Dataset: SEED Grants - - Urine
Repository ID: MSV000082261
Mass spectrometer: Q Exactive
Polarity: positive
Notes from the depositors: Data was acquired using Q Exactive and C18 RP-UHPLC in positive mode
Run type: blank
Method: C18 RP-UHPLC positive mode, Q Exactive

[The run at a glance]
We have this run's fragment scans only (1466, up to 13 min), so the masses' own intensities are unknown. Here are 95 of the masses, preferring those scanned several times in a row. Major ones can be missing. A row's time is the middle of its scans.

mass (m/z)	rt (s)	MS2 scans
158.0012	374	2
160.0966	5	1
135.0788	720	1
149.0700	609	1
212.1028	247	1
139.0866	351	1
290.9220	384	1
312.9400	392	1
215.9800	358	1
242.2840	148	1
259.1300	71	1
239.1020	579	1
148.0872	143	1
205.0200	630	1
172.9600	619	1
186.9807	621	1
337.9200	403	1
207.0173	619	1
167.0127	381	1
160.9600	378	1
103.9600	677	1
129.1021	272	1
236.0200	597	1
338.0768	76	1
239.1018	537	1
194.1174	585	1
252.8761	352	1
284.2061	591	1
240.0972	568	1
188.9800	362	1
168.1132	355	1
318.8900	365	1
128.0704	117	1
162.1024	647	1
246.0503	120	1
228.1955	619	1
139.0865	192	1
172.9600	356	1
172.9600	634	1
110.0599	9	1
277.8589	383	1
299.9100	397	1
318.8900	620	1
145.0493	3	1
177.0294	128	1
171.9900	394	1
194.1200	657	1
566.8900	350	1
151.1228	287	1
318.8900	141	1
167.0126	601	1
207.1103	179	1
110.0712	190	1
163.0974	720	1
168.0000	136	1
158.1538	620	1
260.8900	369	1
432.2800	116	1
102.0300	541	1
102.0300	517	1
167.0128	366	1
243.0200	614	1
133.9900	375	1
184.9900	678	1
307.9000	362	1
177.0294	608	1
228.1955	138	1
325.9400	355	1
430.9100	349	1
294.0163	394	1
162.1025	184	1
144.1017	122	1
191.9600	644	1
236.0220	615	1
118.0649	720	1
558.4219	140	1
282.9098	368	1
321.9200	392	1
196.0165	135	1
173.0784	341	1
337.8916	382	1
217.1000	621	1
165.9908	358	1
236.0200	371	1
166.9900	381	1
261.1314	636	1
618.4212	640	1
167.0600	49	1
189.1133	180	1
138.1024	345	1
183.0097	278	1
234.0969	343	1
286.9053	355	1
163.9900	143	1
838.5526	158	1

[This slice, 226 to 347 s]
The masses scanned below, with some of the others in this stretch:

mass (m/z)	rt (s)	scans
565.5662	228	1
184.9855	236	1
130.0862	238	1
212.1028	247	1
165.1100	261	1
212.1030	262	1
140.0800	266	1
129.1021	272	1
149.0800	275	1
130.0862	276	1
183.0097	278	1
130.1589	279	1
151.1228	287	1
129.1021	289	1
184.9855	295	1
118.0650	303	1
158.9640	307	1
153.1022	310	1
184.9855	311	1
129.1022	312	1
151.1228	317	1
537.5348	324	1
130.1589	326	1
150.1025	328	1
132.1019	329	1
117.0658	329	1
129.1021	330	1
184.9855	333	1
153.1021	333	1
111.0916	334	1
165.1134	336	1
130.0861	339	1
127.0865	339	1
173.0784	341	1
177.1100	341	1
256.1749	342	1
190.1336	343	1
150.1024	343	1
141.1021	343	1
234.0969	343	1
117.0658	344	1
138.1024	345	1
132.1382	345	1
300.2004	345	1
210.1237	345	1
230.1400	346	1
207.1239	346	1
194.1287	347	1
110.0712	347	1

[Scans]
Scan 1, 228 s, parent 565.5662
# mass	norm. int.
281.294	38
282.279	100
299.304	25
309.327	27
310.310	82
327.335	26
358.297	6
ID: Tentatively N-[2-(hexadecanoylamino)ethyl]octadecanamide, CCCCCCCCCCCCCCCCCC(=O)NCCNC(=O)CCCCCCCCCCCCCCC or a related isomer (C36H72N2O2, [M+H]+). Confidence 0.52. Likely class: Fatty Acyls.
Peaks:
310.310: C20H40NO+
309.327: C20H41N2+
282.279: C18H36NO+
281.294: C18H37N2+
Chance of each structure for C36H72N2O2 [M+H]+:
N-[2-(hexadecanoylamino)ethyl]octadecanamide, CCCCCCCCCCCCCCCCCC(=O)NCCNC(=O)CCCCCCCCCCCCCCC: 0.43
not listed: 0.57

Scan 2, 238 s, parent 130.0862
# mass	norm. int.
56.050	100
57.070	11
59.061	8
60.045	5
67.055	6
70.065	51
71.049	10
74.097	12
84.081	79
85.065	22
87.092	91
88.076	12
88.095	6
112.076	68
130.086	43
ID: C6H12NO2+; most likely C6H11NO2 as [M+H]+. No structure assigned. Confidence 0.86.
Peaks:
130.086: C6H12NO2+ (precursor)
112.076: C6H10NO+
88.076: C4H10NO+
85.065: C5H9O+
84.081: C5H10N+
74.097: C4H12N+
71.049: C4H7O+
70.065: C4H8N+
67.055: C5H7+
60.045: C2H6NO+
57.070: C4H9+
56.050: C3H6N+

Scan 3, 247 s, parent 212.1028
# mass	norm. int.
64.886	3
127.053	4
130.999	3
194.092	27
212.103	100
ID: C9H14N3O3+; most likely C9H13N3O3 as [M+H]+. No structure assigned. Confidence 0.82.
Peaks:
212.103: C9H14N3O3+ (precursor)
194.092: C9H12N3O2+

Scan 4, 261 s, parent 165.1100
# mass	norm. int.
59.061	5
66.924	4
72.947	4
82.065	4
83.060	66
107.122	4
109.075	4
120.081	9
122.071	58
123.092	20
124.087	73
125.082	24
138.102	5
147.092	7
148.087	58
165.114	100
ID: Possibly a dimer of the ion at 83.060. By mass alone: 83.060 C4H7N2+, 82.065 C5H8N+, 59.061 C2H7N2+.

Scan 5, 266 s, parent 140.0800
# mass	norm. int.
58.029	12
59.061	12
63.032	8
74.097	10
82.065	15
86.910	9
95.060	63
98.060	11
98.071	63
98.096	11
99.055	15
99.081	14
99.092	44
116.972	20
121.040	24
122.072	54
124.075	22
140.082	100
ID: By mass alone: 98.071 C4H8N3+, 95.060 C5H7N2+, 82.065 C5H8N+, 59.061 C2H7N2+, 58.029 C2H4NO+.

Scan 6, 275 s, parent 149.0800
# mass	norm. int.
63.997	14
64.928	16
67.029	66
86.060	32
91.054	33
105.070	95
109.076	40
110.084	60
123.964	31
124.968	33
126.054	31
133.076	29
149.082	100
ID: C7H9N4+; most likely C7H8N4 as [M+H]+. No structure assigned.

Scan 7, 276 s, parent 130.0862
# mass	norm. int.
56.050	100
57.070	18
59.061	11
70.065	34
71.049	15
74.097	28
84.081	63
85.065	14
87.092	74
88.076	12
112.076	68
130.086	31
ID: C6H12NO2+; most likely C6H11NO2 as [M+H]+. No structure assigned. Confidence 0.86.
Peaks:
130.086: C6H12NO2+ (precursor)
112.076: C6H10NO+
88.076: C4H10NO+
85.065: C5H9O+
84.081: C5H10N+
74.097: C4H12N+
71.049: C4H7O+
70.065: C4H8N+
57.070: C4H9+
56.050: C3H6N+

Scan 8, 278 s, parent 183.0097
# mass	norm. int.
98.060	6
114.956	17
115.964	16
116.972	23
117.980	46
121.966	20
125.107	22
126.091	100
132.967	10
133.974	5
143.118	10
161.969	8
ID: Reads as inorganic or metal-containing ion. Confidence 0.80.

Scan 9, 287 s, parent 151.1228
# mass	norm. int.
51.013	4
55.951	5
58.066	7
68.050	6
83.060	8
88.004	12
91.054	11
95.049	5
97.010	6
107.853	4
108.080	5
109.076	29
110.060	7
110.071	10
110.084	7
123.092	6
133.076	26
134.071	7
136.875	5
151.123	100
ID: The ion is C9H15N2+.

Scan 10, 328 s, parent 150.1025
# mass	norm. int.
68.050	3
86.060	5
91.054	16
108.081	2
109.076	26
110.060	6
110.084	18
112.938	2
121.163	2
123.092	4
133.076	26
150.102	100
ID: The ion is C8H12N3+. Confidence 0.99.
Peaks:
150.102: C8H12N3+ (precursor)
133.076: C8H9N2+
123.092: C7H11N2+
109.076: C6H9N2+
108.081: C7H10N+
91.054: C7H7+
68.050: C4H6N+

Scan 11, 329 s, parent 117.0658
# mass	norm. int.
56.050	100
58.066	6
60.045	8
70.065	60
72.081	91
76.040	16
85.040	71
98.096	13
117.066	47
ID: C4H9N2O2+; most likely C4H8N2O2 as [M+H]+. No structure assigned. Confidence 0.96.
Peaks:
117.066: C4H9N2O2+ (precursor)
85.040: C3H5N2O+
76.040: C2H6NO2+
60.045: C2H6NO+
58.066: C3H8N+
56.050: C3H6N+

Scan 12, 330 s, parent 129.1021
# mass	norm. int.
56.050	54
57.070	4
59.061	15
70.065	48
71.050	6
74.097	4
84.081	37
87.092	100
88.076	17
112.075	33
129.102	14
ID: The ion is C6H13N2O+. Confidence 1.00.
Peaks:
129.102: C6H13N2O+ (precursor)
112.075: C6H10NO+
88.076: C4H10NO+
87.092: C4H11N2+
84.081: C5H10N+
74.097: C4H12N+
71.050: C4H7O+
70.065: C4H8N+
59.061: C2H7N2+
57.070: C4H9+
56.050: C3H6N+

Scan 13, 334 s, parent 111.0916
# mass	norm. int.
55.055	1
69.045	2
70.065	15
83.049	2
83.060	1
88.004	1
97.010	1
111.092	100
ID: The ion is C6H11N2+. Confidence 1.00.
Peaks:
111.092: C6H11N2+ (precursor)
83.060: C4H7N2+
70.065: C4H8N+
69.045: C3H5N2+
55.055: C4H7+

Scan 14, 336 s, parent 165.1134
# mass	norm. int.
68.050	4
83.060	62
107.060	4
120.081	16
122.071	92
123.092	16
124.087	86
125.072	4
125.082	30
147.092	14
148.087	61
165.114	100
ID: The ion is C8H13N4+. Confidence 1.00.
Peaks:
165.114: C8H13N4+ (precursor)
148.087: C8H10N3+
125.082: C5H9N4+
124.087: C6H10N3+
123.092: C7H11N2+
122.071: C6H8N3+
107.060: C6H7N2+
83.060: C4H7N2+
68.050: C4H6N+

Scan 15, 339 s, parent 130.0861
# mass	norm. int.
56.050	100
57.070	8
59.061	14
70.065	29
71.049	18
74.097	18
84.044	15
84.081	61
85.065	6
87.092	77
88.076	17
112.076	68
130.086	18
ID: C6H12NO2+; most likely C6H11NO2 as [M+H]+. No structure assigned. Confidence 0.87.
Peaks:
130.086: C6H12NO2+ (precursor)
112.076: C6H10NO+
88.076: C4H10NO+
85.065: C5H9O+
84.081: C5H10N+
84.044: C4H6NO+
74.097: C4H12N+
71.049: C4H7O+
70.065: C4H8N+
57.070: C4H9+
56.050: C3H6N+

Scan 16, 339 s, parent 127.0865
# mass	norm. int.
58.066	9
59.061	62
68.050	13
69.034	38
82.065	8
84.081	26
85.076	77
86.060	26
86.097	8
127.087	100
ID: The ion is C6H11N2O+. Confidence 1.00.
Peaks:
127.087: C6H11N2O+ (precursor)
86.060: C4H8NO+
85.076: C4H9N2+
84.081: C5H10N+
82.065: C5H8N+
69.034: C4H5O+
68.050: C4H6N+
59.061: C2H7N2+
58.066: C3H8N+

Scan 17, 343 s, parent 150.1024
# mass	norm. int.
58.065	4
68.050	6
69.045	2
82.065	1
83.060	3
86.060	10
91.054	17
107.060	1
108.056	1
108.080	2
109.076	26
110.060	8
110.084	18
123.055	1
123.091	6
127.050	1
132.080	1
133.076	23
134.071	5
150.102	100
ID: The ion is C8H12N3+. Confidence 0.99.
Peaks:
150.102: C8H12N3+ (precursor)
134.071: C7H8N3+
133.076: C8H9N2+
123.091: C7H11N2+
109.076: C6H9N2+
108.080: C7H10N+
108.056: C5H6N3+
107.060: C6H7N2+
91.054: C7H7+
83.060: C4H7N2+
82.065: C5H8N+
69.045: C3H5N2+
68.050: C4H6N+
58.065: C3H8N+

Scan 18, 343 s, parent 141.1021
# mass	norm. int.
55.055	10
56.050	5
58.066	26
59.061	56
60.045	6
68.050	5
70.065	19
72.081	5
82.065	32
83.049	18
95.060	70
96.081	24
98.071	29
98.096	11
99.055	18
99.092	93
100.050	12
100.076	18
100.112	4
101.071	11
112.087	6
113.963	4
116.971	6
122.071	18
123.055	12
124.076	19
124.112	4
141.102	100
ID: The ion is C7H13N2O+. Confidence 0.99.
Peaks:
141.102: C7H13N2O+ (precursor)
124.076: C7H10NO+
101.071: C4H9N2O+
100.076: C5H10NO+
99.092: C5H11N2+
99.055: C4H7N2O+
98.096: C6H12N+
96.081: C6H10N+
95.060: C5H7N2+
83.049: C5H7O+
82.065: C5H8N+
72.081: C4H10N+
70.065: C4H8N+
68.050: C4H6N+
60.045: C2H6NO+
59.061: C2H7N2+
58.066: C3H8N+
56.050: C3H6N+
55.055: C4H7+

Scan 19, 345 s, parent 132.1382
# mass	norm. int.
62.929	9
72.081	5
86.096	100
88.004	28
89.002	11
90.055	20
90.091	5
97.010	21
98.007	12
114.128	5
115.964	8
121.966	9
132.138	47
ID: C7H18NO+; most likely C7H17NO as [M+H]+. No structure assigned. Confidence 0.80.
Peaks:
132.138: C7H18NO+ (precursor)
114.128: C7H16N+
90.091: C4H12NO+
86.096: C5H12N+
72.081: C4H10N+
Chance of each structure for C7H17NO [M+H]+:
N-methyl-N-propylpropan-1-amine oxide, CCC[N+](C)([O-])CCC (in silico): 0.12
not listed: 0.88

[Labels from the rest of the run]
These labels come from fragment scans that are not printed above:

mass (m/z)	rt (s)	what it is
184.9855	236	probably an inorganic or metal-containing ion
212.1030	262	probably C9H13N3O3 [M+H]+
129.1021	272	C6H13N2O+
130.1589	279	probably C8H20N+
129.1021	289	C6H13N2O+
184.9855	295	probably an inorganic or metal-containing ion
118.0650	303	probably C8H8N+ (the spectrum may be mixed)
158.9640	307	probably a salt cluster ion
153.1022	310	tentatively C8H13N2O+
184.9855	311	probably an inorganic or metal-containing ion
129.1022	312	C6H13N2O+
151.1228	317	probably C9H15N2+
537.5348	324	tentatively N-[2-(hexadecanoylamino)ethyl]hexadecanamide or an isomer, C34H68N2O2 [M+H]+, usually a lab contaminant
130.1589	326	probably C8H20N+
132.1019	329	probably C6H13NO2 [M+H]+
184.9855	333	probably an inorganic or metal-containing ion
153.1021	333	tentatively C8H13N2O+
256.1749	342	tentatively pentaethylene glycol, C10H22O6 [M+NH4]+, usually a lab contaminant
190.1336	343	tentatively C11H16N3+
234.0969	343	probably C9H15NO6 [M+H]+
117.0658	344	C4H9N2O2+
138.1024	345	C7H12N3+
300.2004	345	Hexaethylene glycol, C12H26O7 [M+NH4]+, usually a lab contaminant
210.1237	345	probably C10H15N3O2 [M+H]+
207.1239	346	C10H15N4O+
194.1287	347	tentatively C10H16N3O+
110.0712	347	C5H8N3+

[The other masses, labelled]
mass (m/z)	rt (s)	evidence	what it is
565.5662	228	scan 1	tentatively N-[2-(hexadecanoylamino)ethyl]octadecanamide or an isomer, C36H72N2O2 [M+H]+, usually a lab contaminant
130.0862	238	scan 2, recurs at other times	probably C6H11NO2 [M+H]+ (perhaps background, or a peak's tail)
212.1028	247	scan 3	probably C9H13N3O3 [M+H]+
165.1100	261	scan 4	unknown
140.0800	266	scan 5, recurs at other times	unknown (perhaps background, or a peak's tail)
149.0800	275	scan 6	probably C7H8N4 [M+H]+
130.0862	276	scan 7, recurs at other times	probably C6H11NO2 [M+H]+ (perhaps background, or a peak's tail)
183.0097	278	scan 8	probably an inorganic or metal-containing ion
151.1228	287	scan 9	probably C9H15N2+
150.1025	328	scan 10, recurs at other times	C8H12N3+ (perhaps background, or a peak's tail)
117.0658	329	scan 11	probably C4H8N2O2 [M+H]+
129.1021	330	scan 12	C6H13N2O+
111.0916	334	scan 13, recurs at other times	C6H11N2+ (perhaps background, or a peak's tail)
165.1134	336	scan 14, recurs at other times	C8H13N4+ (perhaps background, or a peak's tail)
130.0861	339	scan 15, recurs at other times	probably C6H11NO2 [M+H]+ (perhaps background, or a peak's tail)
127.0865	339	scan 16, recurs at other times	C6H11N2O+ (perhaps background, or a peak's tail)
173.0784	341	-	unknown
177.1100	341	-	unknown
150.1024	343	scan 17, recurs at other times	C8H12N3+ (perhaps background, or a peak's tail)
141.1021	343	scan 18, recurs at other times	C7H13N2O+ (perhaps background, or a peak's tail)
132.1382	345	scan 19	probably C7H17NO [M+H]+
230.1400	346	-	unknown